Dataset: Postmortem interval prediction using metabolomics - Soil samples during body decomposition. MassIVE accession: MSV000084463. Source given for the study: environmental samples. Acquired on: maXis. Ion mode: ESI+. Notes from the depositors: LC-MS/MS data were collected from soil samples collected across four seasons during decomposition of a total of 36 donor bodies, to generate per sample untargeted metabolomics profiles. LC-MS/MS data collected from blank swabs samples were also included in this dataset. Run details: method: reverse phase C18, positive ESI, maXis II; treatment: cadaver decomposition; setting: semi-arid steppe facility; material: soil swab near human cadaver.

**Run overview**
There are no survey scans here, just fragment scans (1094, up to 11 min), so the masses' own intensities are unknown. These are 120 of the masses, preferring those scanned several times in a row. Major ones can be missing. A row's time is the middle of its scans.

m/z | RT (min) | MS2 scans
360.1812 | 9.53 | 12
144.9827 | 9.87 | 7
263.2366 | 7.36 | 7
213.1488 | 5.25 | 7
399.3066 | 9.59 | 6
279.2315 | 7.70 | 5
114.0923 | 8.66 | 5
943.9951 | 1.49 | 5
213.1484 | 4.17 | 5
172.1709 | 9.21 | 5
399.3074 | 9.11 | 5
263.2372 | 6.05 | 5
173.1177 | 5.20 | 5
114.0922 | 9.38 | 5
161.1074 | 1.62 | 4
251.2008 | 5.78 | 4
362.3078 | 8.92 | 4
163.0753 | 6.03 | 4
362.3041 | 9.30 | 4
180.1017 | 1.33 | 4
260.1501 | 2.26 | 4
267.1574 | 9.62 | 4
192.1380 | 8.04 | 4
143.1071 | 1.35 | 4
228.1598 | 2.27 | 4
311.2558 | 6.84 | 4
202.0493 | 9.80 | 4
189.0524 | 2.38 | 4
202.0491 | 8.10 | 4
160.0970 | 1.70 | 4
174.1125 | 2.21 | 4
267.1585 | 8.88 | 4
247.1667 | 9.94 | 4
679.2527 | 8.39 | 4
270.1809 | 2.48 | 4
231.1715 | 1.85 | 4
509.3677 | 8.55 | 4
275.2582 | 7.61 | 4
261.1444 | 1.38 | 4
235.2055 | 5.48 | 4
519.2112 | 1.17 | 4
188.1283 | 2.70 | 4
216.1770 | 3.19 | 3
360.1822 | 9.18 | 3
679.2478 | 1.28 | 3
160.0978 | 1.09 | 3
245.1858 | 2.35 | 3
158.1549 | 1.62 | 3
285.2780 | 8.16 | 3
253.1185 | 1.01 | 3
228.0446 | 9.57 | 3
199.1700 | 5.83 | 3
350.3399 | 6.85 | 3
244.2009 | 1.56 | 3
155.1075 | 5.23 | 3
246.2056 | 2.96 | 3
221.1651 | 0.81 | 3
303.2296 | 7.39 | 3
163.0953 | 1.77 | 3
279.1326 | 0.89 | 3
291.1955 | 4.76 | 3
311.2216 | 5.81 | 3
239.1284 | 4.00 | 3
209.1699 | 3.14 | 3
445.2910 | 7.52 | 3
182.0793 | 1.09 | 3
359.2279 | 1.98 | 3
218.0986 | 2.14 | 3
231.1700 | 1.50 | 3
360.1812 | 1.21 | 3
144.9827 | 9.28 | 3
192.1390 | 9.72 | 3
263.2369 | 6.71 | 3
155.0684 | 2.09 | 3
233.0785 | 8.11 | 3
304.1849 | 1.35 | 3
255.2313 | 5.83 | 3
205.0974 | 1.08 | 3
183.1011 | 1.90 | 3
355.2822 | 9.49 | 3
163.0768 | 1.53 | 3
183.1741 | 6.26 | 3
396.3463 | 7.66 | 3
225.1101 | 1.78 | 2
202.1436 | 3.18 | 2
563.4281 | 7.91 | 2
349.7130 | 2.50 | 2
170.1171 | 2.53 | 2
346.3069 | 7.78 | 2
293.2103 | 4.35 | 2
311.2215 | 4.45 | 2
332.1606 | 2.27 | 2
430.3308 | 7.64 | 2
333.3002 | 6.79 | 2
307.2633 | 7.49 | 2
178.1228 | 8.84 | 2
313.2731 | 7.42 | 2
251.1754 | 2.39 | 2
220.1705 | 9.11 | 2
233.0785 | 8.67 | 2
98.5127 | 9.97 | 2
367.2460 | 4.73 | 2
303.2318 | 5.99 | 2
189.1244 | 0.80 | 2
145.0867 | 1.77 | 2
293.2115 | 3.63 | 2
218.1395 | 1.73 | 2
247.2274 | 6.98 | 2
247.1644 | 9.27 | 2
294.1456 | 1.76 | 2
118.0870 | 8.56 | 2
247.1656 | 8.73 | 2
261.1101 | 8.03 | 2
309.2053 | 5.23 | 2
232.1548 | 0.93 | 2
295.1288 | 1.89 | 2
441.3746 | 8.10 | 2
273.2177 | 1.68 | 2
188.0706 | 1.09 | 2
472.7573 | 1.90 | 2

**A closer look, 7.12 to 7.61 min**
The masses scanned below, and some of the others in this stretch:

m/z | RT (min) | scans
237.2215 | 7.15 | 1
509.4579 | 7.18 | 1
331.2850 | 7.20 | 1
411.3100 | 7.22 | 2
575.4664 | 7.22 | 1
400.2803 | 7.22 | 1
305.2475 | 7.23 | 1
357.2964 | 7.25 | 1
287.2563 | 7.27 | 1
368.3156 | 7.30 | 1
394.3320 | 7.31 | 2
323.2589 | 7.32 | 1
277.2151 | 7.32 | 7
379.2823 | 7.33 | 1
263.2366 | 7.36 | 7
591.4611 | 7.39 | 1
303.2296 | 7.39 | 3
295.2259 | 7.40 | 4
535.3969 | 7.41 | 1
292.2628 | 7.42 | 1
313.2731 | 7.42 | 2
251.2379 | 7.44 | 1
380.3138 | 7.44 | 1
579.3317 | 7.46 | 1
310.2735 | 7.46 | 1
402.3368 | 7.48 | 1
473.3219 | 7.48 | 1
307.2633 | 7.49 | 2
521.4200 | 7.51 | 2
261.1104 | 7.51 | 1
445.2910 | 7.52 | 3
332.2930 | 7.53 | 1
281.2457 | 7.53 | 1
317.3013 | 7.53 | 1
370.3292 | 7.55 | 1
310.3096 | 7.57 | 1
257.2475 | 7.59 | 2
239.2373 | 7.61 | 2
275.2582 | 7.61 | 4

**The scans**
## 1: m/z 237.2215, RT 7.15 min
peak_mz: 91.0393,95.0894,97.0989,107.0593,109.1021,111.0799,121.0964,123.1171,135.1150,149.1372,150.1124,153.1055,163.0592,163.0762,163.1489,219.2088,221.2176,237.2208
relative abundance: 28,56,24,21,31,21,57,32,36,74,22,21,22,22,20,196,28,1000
Ion C16H29O+, likely [M+H]+ of C16H28O; structure open.

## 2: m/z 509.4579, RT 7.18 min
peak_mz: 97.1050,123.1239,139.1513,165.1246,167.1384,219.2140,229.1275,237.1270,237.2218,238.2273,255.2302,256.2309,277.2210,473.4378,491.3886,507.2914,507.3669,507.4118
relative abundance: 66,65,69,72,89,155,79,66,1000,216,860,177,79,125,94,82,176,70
Best ion formula, uncertain: C32H61O4+. (p = 0.74).
Peak formulas, by exact mass: 237.2218 = C16H29O+; 255.2302 = C16H31O2+; 473.4378 = C32H57O2+ (loss of 2 H2O)

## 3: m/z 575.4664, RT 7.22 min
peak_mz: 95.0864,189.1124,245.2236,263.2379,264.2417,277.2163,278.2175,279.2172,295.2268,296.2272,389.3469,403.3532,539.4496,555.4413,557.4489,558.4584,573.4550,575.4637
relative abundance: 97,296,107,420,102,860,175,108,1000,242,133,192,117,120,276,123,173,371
Best ion formula, uncertain: C36H63O5+. (p = 0.72).
Peak formulas, by exact mass: 95.0864 = C7H11+; 189.1124 = C9H17O4+; 245.2236 = C18H29+; 263.2379 = C18H31O+; 277.2163 = C18H29O2+; 279.2172 = C14H31O5+; 295.2268 = C18H31O3+; 403.3532 = C27H47O2+; 539.4496 = C36H59O3+ (loss of 2 H2O); 575.4637 = C36H63O5+ precursor

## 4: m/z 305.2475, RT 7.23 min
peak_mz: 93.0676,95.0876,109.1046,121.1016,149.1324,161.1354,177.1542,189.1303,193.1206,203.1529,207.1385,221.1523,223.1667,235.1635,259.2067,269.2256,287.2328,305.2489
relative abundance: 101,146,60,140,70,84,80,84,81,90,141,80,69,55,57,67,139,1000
Composition C20H33O2+; not identified further.

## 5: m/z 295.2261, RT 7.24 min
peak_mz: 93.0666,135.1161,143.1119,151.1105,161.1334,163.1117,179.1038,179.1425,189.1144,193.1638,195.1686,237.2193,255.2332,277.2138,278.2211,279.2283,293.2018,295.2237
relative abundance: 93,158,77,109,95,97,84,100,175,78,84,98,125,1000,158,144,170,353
Composition C18H31O3+; not identified further. (p = 0.98).
Peak formulas, by exact mass: 135.1161 = C10H15+; 151.1105 = C10H15O+; 161.1334 = C12H17+; 163.1117 = C11H15O+; 179.1425 = C12H19O+; 237.2193 = C16H29O+ (loss of C2H2O2); 277.2138 = C18H29O2+ (loss of H2O); 295.2237 = C18H31O3+ precursor

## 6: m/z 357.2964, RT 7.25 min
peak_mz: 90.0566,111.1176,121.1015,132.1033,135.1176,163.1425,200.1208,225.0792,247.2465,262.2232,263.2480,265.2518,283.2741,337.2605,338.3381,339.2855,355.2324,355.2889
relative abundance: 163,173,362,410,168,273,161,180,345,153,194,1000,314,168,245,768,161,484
Best ion formula, uncertain: C21H41O4+. Some main peaks are unassigned, so the spectrum may be mixed.

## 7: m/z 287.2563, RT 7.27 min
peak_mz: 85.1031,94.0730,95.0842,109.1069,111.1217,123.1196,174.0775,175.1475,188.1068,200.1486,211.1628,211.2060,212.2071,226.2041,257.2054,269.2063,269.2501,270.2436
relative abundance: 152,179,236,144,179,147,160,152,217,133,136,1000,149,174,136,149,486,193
Best ion formula, uncertain: C17H35O3+. Some main peaks are unassigned, so the spectrum may be mixed.

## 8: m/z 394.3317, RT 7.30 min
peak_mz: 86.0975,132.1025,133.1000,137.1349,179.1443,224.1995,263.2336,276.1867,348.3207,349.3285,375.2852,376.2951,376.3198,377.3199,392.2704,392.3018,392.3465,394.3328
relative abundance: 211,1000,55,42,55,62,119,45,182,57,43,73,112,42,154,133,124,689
Ion C24H44NO3+, likely [M+H]+ of C24H43NO3; structure open. (p = 0.82).
Peak formulas, by exact mass: 86.0975 = C5H12N+; 132.1025 = C6H14NO2+; 133.1000 = C10H13+; 179.1443 = C12H19O+; 224.1995 = C14H26NO+; 376.3198 = C24H42NO2+ (loss of H2O); 394.3328 = C24H44NO3+ precursor

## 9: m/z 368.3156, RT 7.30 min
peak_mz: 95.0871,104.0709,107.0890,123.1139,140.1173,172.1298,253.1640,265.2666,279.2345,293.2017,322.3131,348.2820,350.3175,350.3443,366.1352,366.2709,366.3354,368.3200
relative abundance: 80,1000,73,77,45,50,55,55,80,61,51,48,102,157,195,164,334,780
Ion C22H42NO3+, likely [M+H]+ of C22H41NO3; structure open. (p = 0.81).
Peak formulas, by exact mass: 95.0871 = C7H11+; 104.0709 = C4H10NO2+; 279.2345 = C18H31O2+ (loss of C4H11NO); 322.3131 = C21H40NO+ (loss of CH2O2); 368.3200 = C22H42NO3+ precursor
Candidates for C22H41NO3 [M+H]+, with the chance of each: 3-[methyl-[(Z)-octadec-9-enoyl]amino]propanoic acid, CCCCCCCCC=CCCCCCCCC(=O)N(C)CCC(=O)O: 0.18; other: 0.82

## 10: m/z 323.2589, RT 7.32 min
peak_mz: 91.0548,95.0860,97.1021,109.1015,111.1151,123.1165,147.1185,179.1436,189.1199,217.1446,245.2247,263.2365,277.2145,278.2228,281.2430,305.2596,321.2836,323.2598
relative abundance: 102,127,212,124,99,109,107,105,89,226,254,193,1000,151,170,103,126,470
Best ion formula, uncertain: C20H35O3+. (p = 0.54).
Peak formulas, by exact mass: 91.0548 = C7H7+; 95.0860 = C7H11+; 97.1021 = C7H13+; 109.1015 = C8H13+; 111.1151 = C8H15+; 123.1165 = C9H15+; 147.1185 = C11H15+; 179.1436 = C12H19O+; 245.2247 = C18H29+ (loss of C2H6O3); 263.2365 = C18H31O+ (loss of C2H4O2); 277.2145 = C18H29O2+ (loss of C2H6O); 323.2598 = C20H35O3+ precursor

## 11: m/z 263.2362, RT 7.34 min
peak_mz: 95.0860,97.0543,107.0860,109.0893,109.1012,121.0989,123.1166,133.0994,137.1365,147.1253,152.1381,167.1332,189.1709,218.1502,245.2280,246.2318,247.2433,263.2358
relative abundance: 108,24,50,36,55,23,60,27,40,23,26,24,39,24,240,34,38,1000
Composition C18H31O+; not identified further. (p = 0.99).
Peak formulas, by exact mass: 95.0860 = C7H11+; 107.0860 = C8H11+; 109.1012 = C8H13+; 123.1166 = C9H15+; 133.0994 = C10H13+; 245.2280 = C18H29+ (loss of H2O); 263.2358 = C18H31O+ precursor

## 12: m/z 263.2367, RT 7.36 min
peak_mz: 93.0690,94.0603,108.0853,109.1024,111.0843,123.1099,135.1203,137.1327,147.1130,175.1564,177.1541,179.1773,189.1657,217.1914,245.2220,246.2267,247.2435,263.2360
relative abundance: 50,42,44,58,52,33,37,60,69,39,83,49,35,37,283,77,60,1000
Composition C18H31O+; not identified further.

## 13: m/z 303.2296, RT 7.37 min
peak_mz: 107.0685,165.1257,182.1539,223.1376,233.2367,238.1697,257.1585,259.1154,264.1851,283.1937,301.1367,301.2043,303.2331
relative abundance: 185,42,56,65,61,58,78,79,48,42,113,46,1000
Composition C18H32NaO2+; not identified further. Another ion of the same compound would help confirm this.

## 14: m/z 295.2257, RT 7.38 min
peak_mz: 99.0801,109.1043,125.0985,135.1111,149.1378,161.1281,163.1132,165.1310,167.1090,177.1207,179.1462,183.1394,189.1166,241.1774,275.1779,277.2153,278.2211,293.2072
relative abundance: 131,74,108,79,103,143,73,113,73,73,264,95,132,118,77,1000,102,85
Composition C18H31O3+; not identified further. (p = 0.99).
Peak formulas, by exact mass: 99.0801 = C6H11O+; 163.1132 = C11H15O+; 183.1394 = C11H19O2+; 241.1774 = C14H25O3+ (loss of C4H6); 277.2153 = C18H29O2+ (loss of H2O)

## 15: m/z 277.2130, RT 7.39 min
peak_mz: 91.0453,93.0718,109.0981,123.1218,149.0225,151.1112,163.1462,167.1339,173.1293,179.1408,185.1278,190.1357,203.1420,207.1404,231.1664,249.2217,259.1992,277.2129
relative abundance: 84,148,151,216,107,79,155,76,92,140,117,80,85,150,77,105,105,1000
Best ion formula, uncertain: C18H29O2+. Another ion of the same compound would help confirm this.

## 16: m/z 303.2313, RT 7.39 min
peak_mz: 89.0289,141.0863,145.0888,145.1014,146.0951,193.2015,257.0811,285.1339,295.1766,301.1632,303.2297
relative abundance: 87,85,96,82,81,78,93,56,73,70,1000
Best ion formula, uncertain: C18H32NaO2+. Another ion of the same compound would help confirm this.

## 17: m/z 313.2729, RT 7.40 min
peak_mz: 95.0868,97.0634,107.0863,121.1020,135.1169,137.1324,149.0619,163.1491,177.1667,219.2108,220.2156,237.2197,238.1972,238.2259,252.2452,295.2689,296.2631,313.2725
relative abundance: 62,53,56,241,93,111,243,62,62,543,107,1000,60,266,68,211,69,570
Ion C19H37O3+, likely [M+H]+ of C19H36O3; structure open. (p = 0.83).
Peak formulas, by exact mass: 95.0868 = C7H11+; 97.0634 = C6H9O+; 107.0863 = C8H11+; 121.1020 = C9H13+; 135.1169 = C10H15+; 137.1324 = C10H17+; 163.1491 = C12H19+; 219.2108 = C16H27+; 237.2197 = C16H29O+ (loss of C3H8O2); 313.2725 = C19H37O3+ precursor
Candidates for C19H36O3 [M+H]+, with the chance of each: 3-hydroxypropyl (Z)-hexadec-9-enoate, CCCCCCC=CCCCCCCCC(=O)OCCCO: 0.21; other: 0.79

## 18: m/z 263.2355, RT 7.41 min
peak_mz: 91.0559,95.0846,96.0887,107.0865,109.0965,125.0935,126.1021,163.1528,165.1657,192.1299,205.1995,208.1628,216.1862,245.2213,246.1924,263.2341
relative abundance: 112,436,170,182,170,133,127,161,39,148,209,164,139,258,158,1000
Composition C18H31O+; not identified further. This scan alone may not settle the call.

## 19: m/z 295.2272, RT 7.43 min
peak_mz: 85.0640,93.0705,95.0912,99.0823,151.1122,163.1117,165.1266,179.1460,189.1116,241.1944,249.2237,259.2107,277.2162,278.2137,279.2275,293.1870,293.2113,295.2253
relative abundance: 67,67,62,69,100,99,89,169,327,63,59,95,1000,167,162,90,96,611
Ion C18H31O3+, likely [M+H]+ of C18H30O3; structure open. (p = 0.89).
Peak formulas, by exact mass: 85.0640 = C5H9O+; 93.0705 = C7H9+; 99.0823 = C6H11O+; 151.1122 = C10H15O+; 163.1117 = C11H15O+; 165.1266 = C11H17O+; 241.1944 = C18H25+ (loss of 3 H2O); 249.2237 = C17H29O+ (loss of CH2O2); 277.2162 = C18H29O2+ (loss of H2O); 295.2253 = C18H31O3+ precursor

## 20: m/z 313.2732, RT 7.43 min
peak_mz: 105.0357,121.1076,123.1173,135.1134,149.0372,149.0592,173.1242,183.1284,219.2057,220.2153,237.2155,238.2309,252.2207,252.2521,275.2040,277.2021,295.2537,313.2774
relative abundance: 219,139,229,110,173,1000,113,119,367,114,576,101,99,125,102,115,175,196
Best ion formula, uncertain: C19H37O3+. Some main peaks are unassigned, so the spectrum may be mixed.

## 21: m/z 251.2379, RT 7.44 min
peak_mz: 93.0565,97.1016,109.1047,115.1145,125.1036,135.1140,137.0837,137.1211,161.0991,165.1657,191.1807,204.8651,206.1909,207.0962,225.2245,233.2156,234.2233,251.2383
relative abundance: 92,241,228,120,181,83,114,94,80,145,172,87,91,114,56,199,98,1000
Fragments with one fitting formula: 165.1657 C12H21+, 97.1016 C7H13+.

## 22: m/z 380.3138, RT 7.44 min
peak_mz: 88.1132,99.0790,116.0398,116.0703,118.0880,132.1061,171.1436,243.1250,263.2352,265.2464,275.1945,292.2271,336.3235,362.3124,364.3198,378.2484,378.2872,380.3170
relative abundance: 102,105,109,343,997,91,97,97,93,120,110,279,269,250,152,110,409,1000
Best ion formula, uncertain: C23H42NO3+. (p = 0.58).
Peak formulas, by exact mass: 88.1132 = C5H14N+; 99.0790 = C6H11O+; 116.0703 = C5H10NO2+; 118.0880 = C5H12NO2+; 263.2352 = C18H31O+; 292.2271 = C18H30NO2+ (loss of C5H12O); 336.3235 = C22H42NO+ (loss of CO2); 380.3170 = C23H42NO3+ precursor

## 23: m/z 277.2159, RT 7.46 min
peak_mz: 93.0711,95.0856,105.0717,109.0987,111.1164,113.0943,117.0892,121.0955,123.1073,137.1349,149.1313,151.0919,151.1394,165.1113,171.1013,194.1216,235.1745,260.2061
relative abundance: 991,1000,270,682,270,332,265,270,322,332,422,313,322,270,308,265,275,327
Fragments with one fitting formula: 111.1164 C8H15+, 93.0711 C7H9+.

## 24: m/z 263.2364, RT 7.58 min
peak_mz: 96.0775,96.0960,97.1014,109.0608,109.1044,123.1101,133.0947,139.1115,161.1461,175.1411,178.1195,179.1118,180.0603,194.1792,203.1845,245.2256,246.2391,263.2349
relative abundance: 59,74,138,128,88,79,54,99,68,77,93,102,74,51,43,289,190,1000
Best ion formula, uncertain: C18H31O+.

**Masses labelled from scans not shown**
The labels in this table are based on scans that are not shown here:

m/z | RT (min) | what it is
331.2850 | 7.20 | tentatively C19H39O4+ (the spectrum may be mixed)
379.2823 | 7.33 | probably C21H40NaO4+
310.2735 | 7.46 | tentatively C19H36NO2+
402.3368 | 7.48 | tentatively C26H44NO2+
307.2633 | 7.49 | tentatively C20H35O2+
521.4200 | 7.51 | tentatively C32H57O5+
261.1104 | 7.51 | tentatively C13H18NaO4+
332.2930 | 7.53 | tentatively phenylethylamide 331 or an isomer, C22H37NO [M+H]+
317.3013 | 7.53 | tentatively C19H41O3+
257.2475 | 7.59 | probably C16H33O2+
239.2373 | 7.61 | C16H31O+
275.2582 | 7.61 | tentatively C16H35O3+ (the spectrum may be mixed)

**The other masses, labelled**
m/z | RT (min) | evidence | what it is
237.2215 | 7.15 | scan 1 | probably C16H28O [M+H]+
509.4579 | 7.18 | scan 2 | tentatively C32H61O4+
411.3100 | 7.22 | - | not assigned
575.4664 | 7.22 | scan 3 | tentatively C36H63O5+
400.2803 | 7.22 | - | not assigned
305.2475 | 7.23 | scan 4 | probably C20H33O2+
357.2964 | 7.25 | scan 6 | tentatively C21H41O4+ (the spectrum may be mixed)
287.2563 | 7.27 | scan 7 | tentatively C17H35O3+ (the spectrum may be mixed)
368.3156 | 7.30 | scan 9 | probably C22H41NO3 [M+H]+
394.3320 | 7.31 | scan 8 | probably C24H43NO3 [M+H]+
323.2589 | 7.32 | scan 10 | tentatively C20H35O3+
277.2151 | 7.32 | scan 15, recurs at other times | tentatively C18H29O2+ (perhaps background, or a peak's tail)
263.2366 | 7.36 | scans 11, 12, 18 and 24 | C18H31O+
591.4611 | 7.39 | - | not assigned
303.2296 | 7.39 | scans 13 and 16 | probably C18H32NaO2+
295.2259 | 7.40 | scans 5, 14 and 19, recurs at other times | probably C18H30O3 [M+H]+ (perhaps background, or a peak's tail)
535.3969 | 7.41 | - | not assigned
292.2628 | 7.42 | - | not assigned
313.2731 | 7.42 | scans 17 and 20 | probably C19H36O3 [M+H]+
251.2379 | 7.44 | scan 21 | not assigned
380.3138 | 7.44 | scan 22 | tentatively C23H42NO3+
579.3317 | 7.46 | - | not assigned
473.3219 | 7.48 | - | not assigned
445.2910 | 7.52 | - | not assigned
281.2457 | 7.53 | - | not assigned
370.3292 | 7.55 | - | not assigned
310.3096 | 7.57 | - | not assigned